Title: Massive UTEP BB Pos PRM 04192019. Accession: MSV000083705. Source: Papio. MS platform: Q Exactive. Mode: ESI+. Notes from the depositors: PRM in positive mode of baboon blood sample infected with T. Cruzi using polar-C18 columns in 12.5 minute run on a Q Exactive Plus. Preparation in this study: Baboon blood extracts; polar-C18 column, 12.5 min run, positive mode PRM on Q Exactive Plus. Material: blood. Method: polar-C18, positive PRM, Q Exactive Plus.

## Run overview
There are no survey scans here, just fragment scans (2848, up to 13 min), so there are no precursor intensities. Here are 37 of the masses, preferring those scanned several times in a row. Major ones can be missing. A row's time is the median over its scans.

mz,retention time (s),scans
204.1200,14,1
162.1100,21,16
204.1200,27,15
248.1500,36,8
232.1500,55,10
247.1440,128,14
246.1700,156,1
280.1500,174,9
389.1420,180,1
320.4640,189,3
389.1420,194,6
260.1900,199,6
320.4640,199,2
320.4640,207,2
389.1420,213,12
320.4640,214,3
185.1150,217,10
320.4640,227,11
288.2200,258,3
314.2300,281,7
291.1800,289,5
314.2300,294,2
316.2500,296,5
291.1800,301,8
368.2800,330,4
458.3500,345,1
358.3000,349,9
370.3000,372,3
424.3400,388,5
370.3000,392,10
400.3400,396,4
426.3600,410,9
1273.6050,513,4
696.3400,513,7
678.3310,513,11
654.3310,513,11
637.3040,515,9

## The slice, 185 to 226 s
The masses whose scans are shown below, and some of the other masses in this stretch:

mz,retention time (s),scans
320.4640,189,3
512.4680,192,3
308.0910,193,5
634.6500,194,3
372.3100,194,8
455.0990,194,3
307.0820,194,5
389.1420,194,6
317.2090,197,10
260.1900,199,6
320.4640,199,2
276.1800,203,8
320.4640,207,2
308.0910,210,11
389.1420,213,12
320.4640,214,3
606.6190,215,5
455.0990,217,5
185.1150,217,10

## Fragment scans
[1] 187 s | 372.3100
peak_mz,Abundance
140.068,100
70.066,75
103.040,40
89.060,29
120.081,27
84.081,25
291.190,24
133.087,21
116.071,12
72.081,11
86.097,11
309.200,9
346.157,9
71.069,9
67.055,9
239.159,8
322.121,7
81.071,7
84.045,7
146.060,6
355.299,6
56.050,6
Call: Best ion formula, uncertain: C21H42NO4+. A better scan would help confirm this.
Peaks:
56.050 C3H6N+
67.055 C5H7+
70.066 C4H8N+
72.081 C4H10N+
81.071 C6H9+
84.045 C4H6NO+
84.081 C5H10N+
86.097 C5H12N+
103.040 C4H7O3+
116.071 C5H10NO2+
120.081 C8H10N+

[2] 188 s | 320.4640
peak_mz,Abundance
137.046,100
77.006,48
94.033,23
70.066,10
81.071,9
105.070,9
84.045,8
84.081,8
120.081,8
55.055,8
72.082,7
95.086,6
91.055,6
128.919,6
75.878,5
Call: Small ions: 120.081 C8H10N+, 105.070 C8H9+, 95.086 C7H11+, 91.055 C7H7+, 84.081 C5H10N+, 84.045 C4H6NO+, 81.071 C6H9+, 72.082 C4H10N+, 70.066 C4H8N+, 55.055 C4H7+.

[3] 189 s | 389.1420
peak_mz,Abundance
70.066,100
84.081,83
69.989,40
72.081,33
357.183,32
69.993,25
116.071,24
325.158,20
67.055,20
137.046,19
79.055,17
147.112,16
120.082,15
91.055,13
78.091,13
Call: Small ions: 147.112 C6H15N2O2+, 120.082 C8H10N+, 116.071 C5H10NO2+, 91.055 C7H7+, 84.081 C5H10N+, 79.055 C6H7+, 72.081 C4H10N+, 70.066 C4H8N+, 67.055 C5H7+.

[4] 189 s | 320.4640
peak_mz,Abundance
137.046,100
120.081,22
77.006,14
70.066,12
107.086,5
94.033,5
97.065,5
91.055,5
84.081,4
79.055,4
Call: Small ions: 120.081 C8H10N+, 107.086 C8H11+, 70.066 C4H8N+.

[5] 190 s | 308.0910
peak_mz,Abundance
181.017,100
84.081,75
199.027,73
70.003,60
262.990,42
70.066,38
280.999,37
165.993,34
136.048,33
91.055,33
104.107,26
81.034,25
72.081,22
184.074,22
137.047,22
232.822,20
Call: Candidate ion formulas, none certain: C10H18N3O6S+ 0.08. Small ions: 104.107 C5H14NO+, 91.055 C7H7+, 84.081 C5H10N+, 72.081 C4H10N+, 70.066 C4H8N+.

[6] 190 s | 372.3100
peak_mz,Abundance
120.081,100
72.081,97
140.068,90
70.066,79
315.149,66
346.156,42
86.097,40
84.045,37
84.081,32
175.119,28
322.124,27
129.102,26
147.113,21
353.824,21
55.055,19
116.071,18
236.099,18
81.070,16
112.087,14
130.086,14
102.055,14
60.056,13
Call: Best ion formula, uncertain: C21H42NO4+. A better scan would help confirm this.
Peaks:
55.055 C4H7+
70.066 C4H8N+
72.081 C4H10N+
81.070 C6H9+
84.045 C4H6NO+
84.081 C5H10N+
86.097 C5H12N+
102.055 C4H8NO2+
116.071 C5H10NO2+
120.081 C8H10N+
130.086 C6H12NO2+

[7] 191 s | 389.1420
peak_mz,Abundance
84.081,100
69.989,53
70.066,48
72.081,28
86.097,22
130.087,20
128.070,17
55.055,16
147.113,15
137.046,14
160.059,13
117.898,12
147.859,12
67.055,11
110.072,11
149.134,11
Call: Small ions: 149.134 C11H17+, 86.097 C5H12N+, 84.081 C5H10N+, 72.081 C4H10N+, 70.066 C4H8N+, 67.055 C5H7+, 55.055 C4H7+.

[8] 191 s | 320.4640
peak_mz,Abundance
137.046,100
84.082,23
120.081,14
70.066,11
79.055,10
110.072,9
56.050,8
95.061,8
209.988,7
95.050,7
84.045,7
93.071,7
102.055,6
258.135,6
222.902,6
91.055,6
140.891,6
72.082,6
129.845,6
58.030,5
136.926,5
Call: Small ions: 120.081 C8H10N+, 102.055 C4H8NO2+, 95.061 C5H7N2+, 93.071 C7H9+, 91.055 C7H7+, 84.082 C5H10N+, 84.045 C4H6NO+, 79.055 C6H7+, 72.082 C4H10N+, 70.066 C4H8N+, 58.030 C2H4NO+, 56.050 C3H6N+.

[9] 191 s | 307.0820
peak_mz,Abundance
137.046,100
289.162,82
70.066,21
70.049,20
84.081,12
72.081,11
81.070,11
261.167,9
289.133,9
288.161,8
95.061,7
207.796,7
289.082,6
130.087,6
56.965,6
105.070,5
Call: Small ions: 105.070 C8H9+, 95.061 C5H7N2+, 84.081 C5H10N+, 81.070 C6H9+, 72.081 C4H10N+, 70.066 C4H8N+.

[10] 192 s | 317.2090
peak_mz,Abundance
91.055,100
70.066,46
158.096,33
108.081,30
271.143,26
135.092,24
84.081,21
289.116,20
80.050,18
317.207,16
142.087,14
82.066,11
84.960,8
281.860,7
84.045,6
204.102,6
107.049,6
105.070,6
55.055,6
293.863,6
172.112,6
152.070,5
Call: Small ions: 108.081 C7H10N+, 105.070 C8H9+, 91.055 C7H7+, 84.081 C5H10N+, 84.045 C4H6NO+, 82.066 C5H8N+, 80.050 C5H6N+, 70.066 C4H8N+, 55.055 C4H7+.

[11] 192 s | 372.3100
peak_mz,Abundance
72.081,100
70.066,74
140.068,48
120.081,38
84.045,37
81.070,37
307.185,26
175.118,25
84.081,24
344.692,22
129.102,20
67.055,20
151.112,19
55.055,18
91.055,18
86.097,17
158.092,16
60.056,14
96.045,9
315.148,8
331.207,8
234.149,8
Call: Best ion formula, uncertain: C21H42NO4+. A better scan would help confirm this.
Peaks:
55.055 C4H7+
67.055 C5H7+
70.066 C4H8N+
72.081 C4H10N+
81.070 C6H9+
84.045 C4H6NO+
84.081 C5H10N+
86.097 C5H12N+
91.055 C7H7+
96.045 C5H6NO+
120.081 C8H10N+
151.112 C10H15O+

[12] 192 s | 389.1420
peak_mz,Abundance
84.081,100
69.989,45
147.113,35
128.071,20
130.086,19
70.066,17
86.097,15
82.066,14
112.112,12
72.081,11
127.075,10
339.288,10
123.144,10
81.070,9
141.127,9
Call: Small ions: 112.112 C7H14N+, 86.097 C5H12N+, 84.081 C5H10N+, 82.066 C5H8N+, 81.070 C6H9+, 72.081 C4H10N+, 70.066 C4H8N+.

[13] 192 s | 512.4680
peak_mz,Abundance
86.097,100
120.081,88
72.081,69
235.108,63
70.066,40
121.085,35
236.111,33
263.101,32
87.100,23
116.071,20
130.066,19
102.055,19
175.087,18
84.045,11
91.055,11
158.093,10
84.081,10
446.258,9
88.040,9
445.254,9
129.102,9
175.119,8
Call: Candidate ion formulas, none certain: C31H62NO4+ 0.23. Small ions: 130.066 C9H8N+, 120.081 C8H10N+, 116.071 C5H10NO2+, 102.055 C4H8NO2+, 91.055 C7H7+, 88.040 C3H6NO2+, 86.097 C5H12N+, 84.081 C5H10N+, 84.045 C4H6NO+, 72.081 C4H10N+, 70.066 C4H8N+.

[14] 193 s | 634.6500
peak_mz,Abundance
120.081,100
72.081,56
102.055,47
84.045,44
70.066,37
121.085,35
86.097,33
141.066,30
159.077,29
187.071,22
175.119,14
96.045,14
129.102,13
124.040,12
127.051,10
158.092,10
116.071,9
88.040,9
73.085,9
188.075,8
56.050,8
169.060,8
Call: Candidate ion formulas, none certain: C42H84NO2+ 0.41. Small ions: 120.081 C8H10N+, 116.071 C5H10NO2+, 102.055 C4H8NO2+, 88.040 C3H6NO2+, 86.097 C5H12N+, 84.045 C4H6NO+, 72.081 C4H10N+, 70.066 C4H8N+, 56.050 C3H6N+.

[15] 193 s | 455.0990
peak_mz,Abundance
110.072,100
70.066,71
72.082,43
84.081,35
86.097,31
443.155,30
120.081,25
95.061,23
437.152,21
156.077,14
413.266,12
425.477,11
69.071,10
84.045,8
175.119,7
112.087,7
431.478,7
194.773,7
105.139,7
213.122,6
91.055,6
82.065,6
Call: Small ions: 120.081 C8H10N+, 95.061 C5H7N2+, 91.055 C7H7+, 86.097 C5H12N+, 84.081 C5H10N+, 84.045 C4H6NO+, 82.065 C5H8N+, 72.082 C4H10N+, 70.066 C4H8N+, 69.071 C5H9+.

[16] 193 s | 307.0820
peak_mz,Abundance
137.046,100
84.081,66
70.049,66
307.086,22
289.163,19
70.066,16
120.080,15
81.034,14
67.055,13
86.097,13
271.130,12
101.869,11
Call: Small ions: 86.097 C5H12N+, 84.081 C5H10N+, 70.066 C4H8N+, 67.055 C5H7+.

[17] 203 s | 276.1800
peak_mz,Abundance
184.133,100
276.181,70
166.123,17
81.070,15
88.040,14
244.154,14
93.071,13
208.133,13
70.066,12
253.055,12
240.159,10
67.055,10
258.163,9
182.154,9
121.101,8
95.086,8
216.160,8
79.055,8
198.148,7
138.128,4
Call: C13H26NO5+; most likely C13H25NO5 as [M+H]+. No structure assigned.
Peaks:
67.055 C5H7+
70.066 C4H8N+
79.055 C6H7+
81.070 C6H9+
88.040 C3H6NO2+
93.071 C7H9+
95.086 C7H11+
121.101 C9H13+
138.128 C9H16N+
166.123 C10H16NO+
182.154 C11H20NO+ (C2H6O4 lost)
184.133 C10H18NO2+ (C3H8O3 lost)
198.148 C11H20NO2+ (C2H6O3 lost)
208.133 C12H18NO2+
216.160 C11H22NO3+ (C2H4O2 lost)
240.159 C13H22NO3+ (2 H2O lost)
244.154 C12H22NO4+ (CH4O lost)
276.181 C13H26NO5+ (precursor)

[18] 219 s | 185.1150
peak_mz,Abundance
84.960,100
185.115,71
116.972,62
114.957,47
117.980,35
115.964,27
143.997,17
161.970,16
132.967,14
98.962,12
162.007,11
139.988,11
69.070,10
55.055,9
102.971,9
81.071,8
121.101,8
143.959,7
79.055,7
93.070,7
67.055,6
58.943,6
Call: Reads as inorganic or metal-containing ion. A better scan would help confirm this.

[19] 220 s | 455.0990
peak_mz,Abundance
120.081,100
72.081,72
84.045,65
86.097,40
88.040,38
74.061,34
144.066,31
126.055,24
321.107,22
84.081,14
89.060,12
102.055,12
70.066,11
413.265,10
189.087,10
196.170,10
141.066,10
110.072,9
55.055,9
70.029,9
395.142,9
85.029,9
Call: Small ions: 120.081 C8H10N+, 102.055 C4H8NO2+, 89.060 C4H9O2+, 88.040 C3H6NO2+, 86.097 C5H12N+, 85.029 C4H5O2+, 84.081 C5H10N+, 84.045 C4H6NO+, 74.061 C3H8NO+, 72.081 C4H10N+, 70.066 C4H8N+, 70.029 C3H4NO+, 55.055 C4H7+.

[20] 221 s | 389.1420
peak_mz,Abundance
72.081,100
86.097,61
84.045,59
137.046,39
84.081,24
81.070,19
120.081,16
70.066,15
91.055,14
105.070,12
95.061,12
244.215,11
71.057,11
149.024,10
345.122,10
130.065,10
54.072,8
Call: Small ions: 120.081 C8H10N+, 105.070 C8H9+, 95.061 C5H7N2+, 91.055 C7H7+, 86.097 C5H12N+, 84.081 C5H10N+, 84.045 C4H6NO+, 81.070 C6H9+, 72.081 C4H10N+, 70.066 C4H8N+.

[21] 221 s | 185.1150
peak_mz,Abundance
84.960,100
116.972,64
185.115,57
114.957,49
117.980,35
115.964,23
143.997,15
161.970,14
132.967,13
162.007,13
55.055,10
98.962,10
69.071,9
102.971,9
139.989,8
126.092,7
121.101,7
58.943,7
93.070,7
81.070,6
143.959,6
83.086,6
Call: Reads as inorganic or metal-containing ion. A better scan would help confirm this.

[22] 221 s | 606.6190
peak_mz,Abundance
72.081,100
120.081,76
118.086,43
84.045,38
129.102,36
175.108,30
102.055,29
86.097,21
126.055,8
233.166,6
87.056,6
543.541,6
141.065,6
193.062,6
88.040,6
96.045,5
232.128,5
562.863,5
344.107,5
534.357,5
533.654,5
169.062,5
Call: Candidate ion formulas, none certain: C40H80NO2+ 0.64. Under C40H80NO2+: peaks explained: 120.081 C8H10N+, 118.086 C5H12NO2+, 102.055 C4H8NO2+, 96.045 C5H6NO+, 88.040 C3H6NO2+, 86.097 C5H12N+, 84.045 C4H6NO+, 72.081 C4H10N+.

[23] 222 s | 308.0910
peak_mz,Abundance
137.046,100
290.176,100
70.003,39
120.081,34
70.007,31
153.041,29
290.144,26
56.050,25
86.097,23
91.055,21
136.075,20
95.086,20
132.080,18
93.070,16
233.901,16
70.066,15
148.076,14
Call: Small ions: 120.081 C8H10N+, 95.086 C7H11+, 93.070 C7H9+, 91.055 C7H7+, 86.097 C5H12N+, 70.066 C4H8N+, 56.050 C3H6N+.

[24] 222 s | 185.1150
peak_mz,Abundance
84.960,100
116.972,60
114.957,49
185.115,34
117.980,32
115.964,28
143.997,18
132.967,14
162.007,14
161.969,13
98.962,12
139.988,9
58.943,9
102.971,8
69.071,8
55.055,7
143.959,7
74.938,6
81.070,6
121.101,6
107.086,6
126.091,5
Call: Reads as inorganic or metal-containing ion. A better scan would help confirm this.

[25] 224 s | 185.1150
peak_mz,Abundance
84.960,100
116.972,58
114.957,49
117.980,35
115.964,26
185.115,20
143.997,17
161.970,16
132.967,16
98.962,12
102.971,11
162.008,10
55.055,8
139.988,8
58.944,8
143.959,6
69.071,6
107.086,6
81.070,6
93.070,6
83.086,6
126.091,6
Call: Reads as inorganic or metal-containing ion. A better scan would help confirm this.

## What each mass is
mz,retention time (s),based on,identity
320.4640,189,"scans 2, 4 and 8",unknown
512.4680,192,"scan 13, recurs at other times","unknown (perhaps background, or a peak's tail)"
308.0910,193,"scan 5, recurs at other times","unknown (perhaps background, or a peak's tail)"
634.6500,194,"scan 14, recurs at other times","unknown (perhaps background, or a peak's tail)"
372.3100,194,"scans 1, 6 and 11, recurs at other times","tentatively C21H42NO4+ (perhaps background, or a peak's tail)"
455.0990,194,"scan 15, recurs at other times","unknown (perhaps background, or a peak's tail)"
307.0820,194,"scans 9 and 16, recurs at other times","unknown (perhaps background, or a peak's tail)"
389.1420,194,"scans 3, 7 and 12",unknown
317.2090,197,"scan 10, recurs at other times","unknown (perhaps background, or a peak's tail)"
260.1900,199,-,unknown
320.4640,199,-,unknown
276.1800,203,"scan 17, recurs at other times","probably C13H25NO5 [M+H]+ (perhaps background, or a peak's tail)"
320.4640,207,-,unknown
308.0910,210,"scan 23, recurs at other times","unknown (perhaps background, or a peak's tail)"
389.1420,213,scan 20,unknown
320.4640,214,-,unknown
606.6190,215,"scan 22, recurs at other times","unknown (perhaps background, or a peak's tail)"
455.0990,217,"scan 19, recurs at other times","unknown (perhaps background, or a peak's tail)"
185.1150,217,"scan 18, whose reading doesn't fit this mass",unknown